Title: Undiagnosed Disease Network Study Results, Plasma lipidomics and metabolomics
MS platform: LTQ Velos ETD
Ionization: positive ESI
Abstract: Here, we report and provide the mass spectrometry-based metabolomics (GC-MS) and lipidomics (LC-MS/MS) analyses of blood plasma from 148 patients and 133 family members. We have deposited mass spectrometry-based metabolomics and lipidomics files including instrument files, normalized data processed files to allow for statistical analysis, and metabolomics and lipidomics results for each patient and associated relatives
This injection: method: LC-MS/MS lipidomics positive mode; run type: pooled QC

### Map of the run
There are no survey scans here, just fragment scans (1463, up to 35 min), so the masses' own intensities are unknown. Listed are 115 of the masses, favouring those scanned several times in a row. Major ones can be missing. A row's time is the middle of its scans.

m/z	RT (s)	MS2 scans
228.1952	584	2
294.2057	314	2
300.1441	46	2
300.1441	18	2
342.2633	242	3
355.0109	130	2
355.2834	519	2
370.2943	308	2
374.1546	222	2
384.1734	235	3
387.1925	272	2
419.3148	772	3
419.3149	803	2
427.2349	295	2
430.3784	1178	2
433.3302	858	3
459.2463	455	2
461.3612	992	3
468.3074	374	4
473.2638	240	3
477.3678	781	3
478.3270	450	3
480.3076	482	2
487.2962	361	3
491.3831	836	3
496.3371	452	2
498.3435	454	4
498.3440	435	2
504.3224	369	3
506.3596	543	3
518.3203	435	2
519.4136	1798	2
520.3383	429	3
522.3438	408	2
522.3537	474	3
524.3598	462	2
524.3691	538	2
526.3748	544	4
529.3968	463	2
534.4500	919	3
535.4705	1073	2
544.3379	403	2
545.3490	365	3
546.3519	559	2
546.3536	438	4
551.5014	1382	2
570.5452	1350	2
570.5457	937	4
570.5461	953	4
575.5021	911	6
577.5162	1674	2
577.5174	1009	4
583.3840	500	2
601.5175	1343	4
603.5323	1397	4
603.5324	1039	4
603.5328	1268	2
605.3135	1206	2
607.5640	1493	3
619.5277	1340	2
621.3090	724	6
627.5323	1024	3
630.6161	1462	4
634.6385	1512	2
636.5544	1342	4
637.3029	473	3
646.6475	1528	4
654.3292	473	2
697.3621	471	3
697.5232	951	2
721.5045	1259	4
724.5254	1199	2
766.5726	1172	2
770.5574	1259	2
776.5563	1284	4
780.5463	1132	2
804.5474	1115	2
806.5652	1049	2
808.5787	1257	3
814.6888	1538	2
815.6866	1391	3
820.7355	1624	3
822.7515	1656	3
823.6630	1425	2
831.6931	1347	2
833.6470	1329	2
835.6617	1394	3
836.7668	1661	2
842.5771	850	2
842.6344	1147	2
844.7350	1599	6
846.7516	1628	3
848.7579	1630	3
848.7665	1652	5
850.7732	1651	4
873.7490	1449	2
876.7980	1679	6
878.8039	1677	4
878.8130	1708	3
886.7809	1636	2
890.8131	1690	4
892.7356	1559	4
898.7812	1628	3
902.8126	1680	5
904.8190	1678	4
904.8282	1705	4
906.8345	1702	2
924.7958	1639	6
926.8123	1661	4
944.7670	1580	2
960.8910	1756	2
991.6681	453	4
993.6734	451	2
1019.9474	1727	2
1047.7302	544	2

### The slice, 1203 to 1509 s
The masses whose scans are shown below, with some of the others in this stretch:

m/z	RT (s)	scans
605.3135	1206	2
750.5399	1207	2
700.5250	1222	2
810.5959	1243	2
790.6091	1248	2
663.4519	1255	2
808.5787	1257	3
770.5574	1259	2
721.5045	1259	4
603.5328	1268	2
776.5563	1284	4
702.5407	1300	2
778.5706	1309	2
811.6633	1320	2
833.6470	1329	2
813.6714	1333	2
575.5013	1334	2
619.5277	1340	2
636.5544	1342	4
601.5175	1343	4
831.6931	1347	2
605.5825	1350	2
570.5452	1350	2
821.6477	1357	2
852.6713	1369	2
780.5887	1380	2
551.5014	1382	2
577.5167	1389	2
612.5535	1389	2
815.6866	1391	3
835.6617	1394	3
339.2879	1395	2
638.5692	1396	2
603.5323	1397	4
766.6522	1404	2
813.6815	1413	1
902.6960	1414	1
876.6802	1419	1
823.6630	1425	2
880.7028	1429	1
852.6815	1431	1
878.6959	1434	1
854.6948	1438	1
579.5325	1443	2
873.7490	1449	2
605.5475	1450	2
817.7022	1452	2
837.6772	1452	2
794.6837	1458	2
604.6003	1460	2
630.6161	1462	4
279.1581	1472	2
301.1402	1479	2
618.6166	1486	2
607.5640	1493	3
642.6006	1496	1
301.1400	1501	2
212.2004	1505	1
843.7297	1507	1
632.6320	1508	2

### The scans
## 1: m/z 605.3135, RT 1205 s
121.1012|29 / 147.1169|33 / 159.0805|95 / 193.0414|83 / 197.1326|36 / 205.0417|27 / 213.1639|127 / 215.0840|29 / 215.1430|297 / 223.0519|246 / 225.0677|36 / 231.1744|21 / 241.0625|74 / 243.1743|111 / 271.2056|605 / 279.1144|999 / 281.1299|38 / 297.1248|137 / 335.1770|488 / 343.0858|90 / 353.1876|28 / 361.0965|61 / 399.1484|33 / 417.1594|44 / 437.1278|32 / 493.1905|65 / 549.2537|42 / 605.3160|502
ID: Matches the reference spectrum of Bis (2,4-di-tert-butylphenyl) pentaerythritol diphosphite. Formula C33H50O6P2, ion [M+H]+, structure O1CC2(COP(Oc3ccc(C(C)(C)C)cc3C(C)(C)C)OC2)COP1Oc1ccc(C(C)(C)C)cc1C(C)(C)C.
Fragment ions: 159.0805 C11H11O+; 213.1639 C16H21+; 215.1430 C15H19O+; 223.0519 C11H12O3P+; 243.1743 C17H23O+; 271.2056 C19H27O+; 279.1144 C15H20O3P+; 335.1770 C19H28O3P+; 605.3160 C33H51O6P2+ precursor

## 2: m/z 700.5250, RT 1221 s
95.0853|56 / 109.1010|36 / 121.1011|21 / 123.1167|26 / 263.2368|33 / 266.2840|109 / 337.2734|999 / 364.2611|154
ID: [M+H]+ of PE O-34:3, C39H74NO7P; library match, given at the level the spectrum supports. Only the total of carbons and double bonds is known. Class: ether phosphatidylethanolamine.
Fragment ions: 95.0853 C7H11+; 109.1010 C8H13+; 121.1011 C9H13+; 123.1167 C9H15+; 263.2368 C18H31O+; 266.2840 C18H36N+; 337.2734 C21H37O3+; 364.2611 C18H39NO4P+

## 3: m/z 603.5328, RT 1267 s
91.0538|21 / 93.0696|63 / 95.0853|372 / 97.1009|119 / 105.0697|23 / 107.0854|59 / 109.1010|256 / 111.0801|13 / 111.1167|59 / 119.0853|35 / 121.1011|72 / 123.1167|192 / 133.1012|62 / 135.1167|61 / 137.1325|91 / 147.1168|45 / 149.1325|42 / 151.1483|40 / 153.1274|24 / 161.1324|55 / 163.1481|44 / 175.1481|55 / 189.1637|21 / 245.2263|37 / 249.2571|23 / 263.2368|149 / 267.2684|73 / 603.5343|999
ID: Likely formula C39H72O5 ([M+H-H2O]+, ion C39H71O4+). Class: Glycerolipids.
Fragment ions: 91.0538 C7H7+; 93.0696 C7H9+; 95.0853 C7H11+; 97.1009 C7H13+; 105.0697 C8H9+; 107.0854 C8H11+; 109.1010 C8H13+; 111.1167 C8H15+; 119.0853 C9H11+; 121.1011 C9H13+; 123.1167 C9H15+; 133.1012 C10H13+; 135.1167 C10H15+; 137.1325 C10H17+; 147.1168 C11H15+; 149.1325 C11H17+; 151.1483 C11H19+; 153.1274 C10H17O+; 161.1324 C12H17+; 163.1481 C12H19+; 175.1481 C13H19+; 189.1637 C14H21+; 245.2263 C18H29+; 249.2571 C18H33+; 263.2368 C18H31O+; 267.2684 C18H35O+; 603.5343 C39H71O4+ precursor

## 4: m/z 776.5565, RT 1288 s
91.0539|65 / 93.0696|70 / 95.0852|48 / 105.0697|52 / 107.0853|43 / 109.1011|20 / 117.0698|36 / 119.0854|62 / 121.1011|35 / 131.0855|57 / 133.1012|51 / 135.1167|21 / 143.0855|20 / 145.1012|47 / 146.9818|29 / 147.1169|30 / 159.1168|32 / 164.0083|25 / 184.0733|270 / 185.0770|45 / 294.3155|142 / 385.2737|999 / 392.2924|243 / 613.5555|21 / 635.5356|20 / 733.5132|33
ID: Composition C45H79NO7P+; not identified further. Class: Glycerophospholipids.
Fragment ions: 91.0539 C7H7+; 93.0696 C7H9+; 95.0852 C7H11+; 105.0697 C8H9+; 107.0853 C8H11+; 119.0854 C9H11+; 131.0855 C10H11+; 133.1012 C10H13+; 145.1012 C11H13+; 184.0733 C5H15NO4P+; 294.3155 C20H40N+; 385.2737 C25H37O3+; 392.2924 C20H43NO4P+

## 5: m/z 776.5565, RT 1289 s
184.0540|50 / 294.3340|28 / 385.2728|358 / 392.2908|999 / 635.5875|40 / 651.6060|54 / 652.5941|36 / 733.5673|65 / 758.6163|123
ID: Composition C45H79NO7P+; not identified further. Class: Glycerophospholipids.
Fragment ions: 392.2908 C20H43NO4P+

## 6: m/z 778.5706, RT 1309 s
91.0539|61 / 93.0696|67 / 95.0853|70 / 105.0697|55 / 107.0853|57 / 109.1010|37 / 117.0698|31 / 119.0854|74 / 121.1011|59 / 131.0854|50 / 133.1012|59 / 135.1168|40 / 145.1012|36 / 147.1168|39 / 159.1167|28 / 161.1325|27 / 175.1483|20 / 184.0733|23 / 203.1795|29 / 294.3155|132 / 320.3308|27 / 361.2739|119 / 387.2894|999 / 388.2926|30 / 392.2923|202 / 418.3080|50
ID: Composition C45H81NO7P+; not identified further. Class: Glycerophospholipids.
Fragment ions: 91.0539 C7H7+; 93.0696 C7H9+; 95.0853 C7H11+; 105.0697 C8H9+; 107.0853 C8H11+; 119.0854 C9H11+; 121.1011 C9H13+; 131.0854 C10H11+; 133.1012 C10H13+; 135.1168 C10H15+; 294.3155 C20H40N+; 361.2739 C23H37O3+; 387.2894 C25H39O3+; 392.2923 C20H43NO4P+

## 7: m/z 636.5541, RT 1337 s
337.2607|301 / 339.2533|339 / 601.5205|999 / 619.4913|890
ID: Composition C39H74NO5+; not identified further. Class: Glycerolipids.
Fragment ions: 337.2607 C20H35NO3+•; 339.2533 C20H35O4+; 601.5205 C39H69O4+ loss of H2O + NH3

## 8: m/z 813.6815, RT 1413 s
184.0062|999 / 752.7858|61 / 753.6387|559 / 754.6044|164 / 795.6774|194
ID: A weak lead: SM 42:2;O2, C47H93N2O6P, [M+H]+. A better scan would help confirm this.

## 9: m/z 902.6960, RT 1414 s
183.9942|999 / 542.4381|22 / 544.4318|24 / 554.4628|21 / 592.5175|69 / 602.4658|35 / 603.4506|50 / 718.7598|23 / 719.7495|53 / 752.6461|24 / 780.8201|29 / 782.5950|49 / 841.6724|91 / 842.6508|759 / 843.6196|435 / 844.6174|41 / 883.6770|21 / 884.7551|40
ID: Likely the lipid PC O-46:7 (C54H96NO7P, [M+H]+). A better scan would help confirm this.
Fragment ions: 603.4506 C37H64O4P+; 842.6508 C52H91O6P+•; 844.6174 C50H87NO7P+ loss of C4H10

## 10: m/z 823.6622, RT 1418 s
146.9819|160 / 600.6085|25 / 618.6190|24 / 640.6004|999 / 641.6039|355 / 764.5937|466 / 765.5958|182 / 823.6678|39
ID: Likely formula C46H93N2O6P ([M+Na]+, ion C46H93N2NaO6P+). Class: Sphingolipids.
Fragment ions: 146.9819 C2H5NaO4P+; 764.5937 C43H84NNaO6P+ loss of C3H9N; 823.6678 C46H93N2NaO6P+ precursor

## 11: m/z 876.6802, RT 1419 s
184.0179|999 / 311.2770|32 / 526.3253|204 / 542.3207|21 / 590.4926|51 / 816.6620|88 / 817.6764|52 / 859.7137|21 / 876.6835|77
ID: Tentative composition C52H95NO7P+. A better scan would help confirm this. Some main peaks are unassigned, so the spectrum may be mixed.

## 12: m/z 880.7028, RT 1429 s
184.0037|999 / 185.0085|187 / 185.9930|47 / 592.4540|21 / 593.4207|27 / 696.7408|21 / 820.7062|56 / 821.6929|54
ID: A weak lead: PC 44:3, C52H98NO8P, [M+H-H2O]+. The selected precursor is its M+2 isotope peak.

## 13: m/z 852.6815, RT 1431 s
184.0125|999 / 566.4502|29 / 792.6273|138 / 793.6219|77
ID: Likely the lipid PC O-42:4 (C50H94NO7P, [M+H]+). A better scan would help confirm this.
Fragment ions: 792.6273 C47H87NO6P+ loss of C3H8O

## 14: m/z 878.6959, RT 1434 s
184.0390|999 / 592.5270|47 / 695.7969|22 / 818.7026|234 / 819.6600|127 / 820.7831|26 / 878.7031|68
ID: Likely formula C52H96NO7P ([M+H]+, ion C52H97NO7P+). A better scan would help confirm this.
Fragment ions: 184.0390 C11H6NO2+; 592.5270 C37H70NO4+; 819.6600 C50H92O6P+ loss of C2H5NO; 878.7031 C52H97NO7P+ precursor

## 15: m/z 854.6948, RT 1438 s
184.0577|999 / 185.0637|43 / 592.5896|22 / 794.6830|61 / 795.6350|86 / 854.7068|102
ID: Tentative composition C50H97NO7P+. A better scan would help confirm this.

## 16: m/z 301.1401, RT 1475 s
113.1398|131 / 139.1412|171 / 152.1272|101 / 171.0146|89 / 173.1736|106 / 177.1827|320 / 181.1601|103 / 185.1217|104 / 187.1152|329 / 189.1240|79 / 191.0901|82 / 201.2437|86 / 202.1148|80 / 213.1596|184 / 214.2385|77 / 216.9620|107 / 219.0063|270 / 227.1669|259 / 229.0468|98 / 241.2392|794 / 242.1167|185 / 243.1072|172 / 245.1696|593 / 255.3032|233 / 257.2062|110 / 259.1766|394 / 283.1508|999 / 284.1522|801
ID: Tentative composition C16H22NaO4+. Some main peaks are unassigned, so the spectrum may be mixed.

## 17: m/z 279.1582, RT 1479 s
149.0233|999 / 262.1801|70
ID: Likely formula C16H22O4 ([M+H]+, ion C16H23O4+). Class: Benzene and substituted derivatives.
Fragment ions: 149.0233 C8H5O3+

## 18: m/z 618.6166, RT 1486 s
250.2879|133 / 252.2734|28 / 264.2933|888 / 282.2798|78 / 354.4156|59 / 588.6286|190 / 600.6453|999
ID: Tentative composition C41H80NO2+. A better scan would help confirm this. Some main peaks are unassigned, so the spectrum may be mixed.

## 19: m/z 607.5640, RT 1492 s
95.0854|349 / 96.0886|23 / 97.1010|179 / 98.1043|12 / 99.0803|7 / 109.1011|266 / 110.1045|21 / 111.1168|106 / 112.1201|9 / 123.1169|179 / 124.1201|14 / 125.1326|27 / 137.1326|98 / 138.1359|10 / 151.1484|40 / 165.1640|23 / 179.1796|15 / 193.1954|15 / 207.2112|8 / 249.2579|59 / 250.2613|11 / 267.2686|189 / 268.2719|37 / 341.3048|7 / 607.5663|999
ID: Composition C39H75O4+; not identified further. Class: Glycerolipids.
Fragment ions: 95.0854 C7H11+; 97.1010 C7H13+; 109.1011 C8H13+; 111.1168 C8H15+; 123.1169 C9H15+; 125.1326 C9H17+; 137.1326 C10H17+; 151.1484 C11H19+; 165.1640 C12H21+; 179.1796 C13H23+; 193.1954 C14H25+; 249.2579 C18H33+; 267.2686 C18H35O+; 607.5663 C39H75O4+ precursor

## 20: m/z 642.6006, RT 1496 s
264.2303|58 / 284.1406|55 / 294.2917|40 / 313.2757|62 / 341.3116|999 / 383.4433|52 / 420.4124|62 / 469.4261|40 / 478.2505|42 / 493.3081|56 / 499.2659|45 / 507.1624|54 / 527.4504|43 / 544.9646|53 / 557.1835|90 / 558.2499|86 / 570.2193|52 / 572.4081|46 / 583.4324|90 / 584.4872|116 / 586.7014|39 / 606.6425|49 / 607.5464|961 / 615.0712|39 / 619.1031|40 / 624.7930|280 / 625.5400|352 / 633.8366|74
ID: Tentative composition C39H80NO5+. Some main peaks are unassigned, so the spectrum may be mixed.

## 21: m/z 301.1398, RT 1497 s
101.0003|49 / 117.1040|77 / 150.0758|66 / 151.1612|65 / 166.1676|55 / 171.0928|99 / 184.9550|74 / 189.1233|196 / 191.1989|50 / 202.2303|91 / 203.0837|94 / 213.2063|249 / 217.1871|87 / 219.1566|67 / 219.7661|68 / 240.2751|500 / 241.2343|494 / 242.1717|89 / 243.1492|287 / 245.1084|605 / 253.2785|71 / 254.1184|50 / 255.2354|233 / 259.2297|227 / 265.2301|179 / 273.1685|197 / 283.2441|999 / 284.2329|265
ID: Tentative composition C16H22NaO4+. A better scan would help confirm this. Some main peaks are unassigned, so the spectrum may be mixed.

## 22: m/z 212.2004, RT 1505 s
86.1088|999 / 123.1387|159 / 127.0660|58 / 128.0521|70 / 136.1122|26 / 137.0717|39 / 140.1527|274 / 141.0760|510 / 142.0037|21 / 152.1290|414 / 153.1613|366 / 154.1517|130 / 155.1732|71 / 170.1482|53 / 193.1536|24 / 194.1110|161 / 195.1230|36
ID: Tentative composition C13H26NO+. Some main peaks are unassigned, so the spectrum may be mixed.

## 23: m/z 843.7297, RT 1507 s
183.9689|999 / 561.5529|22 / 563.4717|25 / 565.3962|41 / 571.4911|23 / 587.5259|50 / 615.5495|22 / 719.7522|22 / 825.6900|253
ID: Tentative composition C49H100N2O6P+. A better scan would help confirm this. Some main peaks are unassigned, so the spectrum may be mixed.

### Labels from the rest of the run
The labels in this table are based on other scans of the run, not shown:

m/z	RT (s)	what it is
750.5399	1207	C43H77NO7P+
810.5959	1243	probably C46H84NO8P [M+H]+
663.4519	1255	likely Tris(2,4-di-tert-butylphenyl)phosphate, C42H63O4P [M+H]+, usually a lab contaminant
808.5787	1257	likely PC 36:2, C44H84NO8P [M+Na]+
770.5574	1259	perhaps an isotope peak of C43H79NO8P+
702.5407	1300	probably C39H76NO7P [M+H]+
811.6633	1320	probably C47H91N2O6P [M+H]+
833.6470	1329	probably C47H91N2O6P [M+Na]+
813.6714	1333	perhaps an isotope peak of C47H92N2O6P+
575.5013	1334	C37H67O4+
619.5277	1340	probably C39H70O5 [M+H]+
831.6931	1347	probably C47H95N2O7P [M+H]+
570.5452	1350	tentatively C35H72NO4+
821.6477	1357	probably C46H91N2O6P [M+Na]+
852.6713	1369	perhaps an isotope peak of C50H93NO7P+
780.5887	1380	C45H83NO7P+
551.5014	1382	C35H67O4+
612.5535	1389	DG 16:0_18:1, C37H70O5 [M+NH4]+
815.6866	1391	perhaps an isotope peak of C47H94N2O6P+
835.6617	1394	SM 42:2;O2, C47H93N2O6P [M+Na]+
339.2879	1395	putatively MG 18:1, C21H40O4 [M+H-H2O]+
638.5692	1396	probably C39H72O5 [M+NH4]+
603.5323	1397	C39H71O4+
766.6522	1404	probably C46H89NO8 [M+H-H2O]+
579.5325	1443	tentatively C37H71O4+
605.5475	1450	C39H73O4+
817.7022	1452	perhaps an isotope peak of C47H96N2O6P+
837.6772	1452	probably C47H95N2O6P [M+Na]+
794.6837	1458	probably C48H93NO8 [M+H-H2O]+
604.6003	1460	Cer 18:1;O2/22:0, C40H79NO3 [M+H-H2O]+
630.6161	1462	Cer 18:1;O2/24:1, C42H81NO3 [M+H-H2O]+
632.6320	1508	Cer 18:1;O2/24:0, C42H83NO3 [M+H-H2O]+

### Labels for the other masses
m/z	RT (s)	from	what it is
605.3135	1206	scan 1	putatively Bis (2,4-di-tert-butylphenyl) pentaerythritol diphosphite, C33H50O6P2 [M+H]+, usually a lab contaminant
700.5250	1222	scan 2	putatively PE O-34:3, C39H74NO7P [M+H]+
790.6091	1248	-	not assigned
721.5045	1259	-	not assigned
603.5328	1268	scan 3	probably C39H72O5 [M+H-H2O]+
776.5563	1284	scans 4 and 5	C45H79NO7P+
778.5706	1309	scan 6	C45H81NO7P+
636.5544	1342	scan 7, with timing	probably [M+NH4]+ of the molecule that gives 619.5277 (C39H70O5)
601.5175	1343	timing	probably [M+H-H2O]+ of the molecule that gives 619.5277 (C39H70O5)
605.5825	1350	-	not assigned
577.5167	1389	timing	probably [M+H-H2O]+ of the molecule that gives 612.5535 (DG 16:0_18:1)
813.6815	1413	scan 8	tentatively SM 42:2;O2, C47H93N2O6P [M+H]+
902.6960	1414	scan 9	likely PC O-46:7, C54H96NO7P [M+H]+
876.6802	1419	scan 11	tentatively C52H95NO7P+ (the spectrum may be mixed)
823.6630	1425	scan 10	probably C46H93N2O6P [M+Na]+
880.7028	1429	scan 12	perhaps an isotope peak of C52H97NO7P+
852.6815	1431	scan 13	likely PC O-42:4, C50H94NO7P [M+H]+
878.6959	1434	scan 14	probably C52H96NO7P [M+H]+
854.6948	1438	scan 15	tentatively C50H97NO7P+
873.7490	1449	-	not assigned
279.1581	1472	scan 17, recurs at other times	probably C16H22O4 [M+H]+ (perhaps background, or a peak's tail)
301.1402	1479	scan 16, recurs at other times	tentatively C16H22NaO4+ (the spectrum may be mixed) (perhaps background, or a peak's tail)
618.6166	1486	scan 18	tentatively C41H80NO2+ (the spectrum may be mixed)
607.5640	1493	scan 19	C39H75O4+
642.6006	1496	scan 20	tentatively C39H80NO5+ (the spectrum may be mixed)
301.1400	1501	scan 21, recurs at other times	tentatively C16H22NaO4+ (the spectrum may be mixed) (perhaps background, or a peak's tail)
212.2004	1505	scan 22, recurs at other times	tentatively C13H26NO+ (the spectrum may be mixed) (perhaps background, or a peak's tail)
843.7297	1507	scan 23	tentatively C49H100N2O6P+ (the spectrum may be mixed)

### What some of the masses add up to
- At 1340 s, 3 masses probably come from one molecule, C39H70O5: 619.5277 [M+H]+, 636.5544 [M+NH4]+ and 601.5175 [M+H-H2O]+.
- At 1389 s, 2 masses probably come from one molecule, DG 16:0_18:1 (C37H70O5): 612.5535 [M+NH4]+ and 577.5167 [M+H-H2O]+.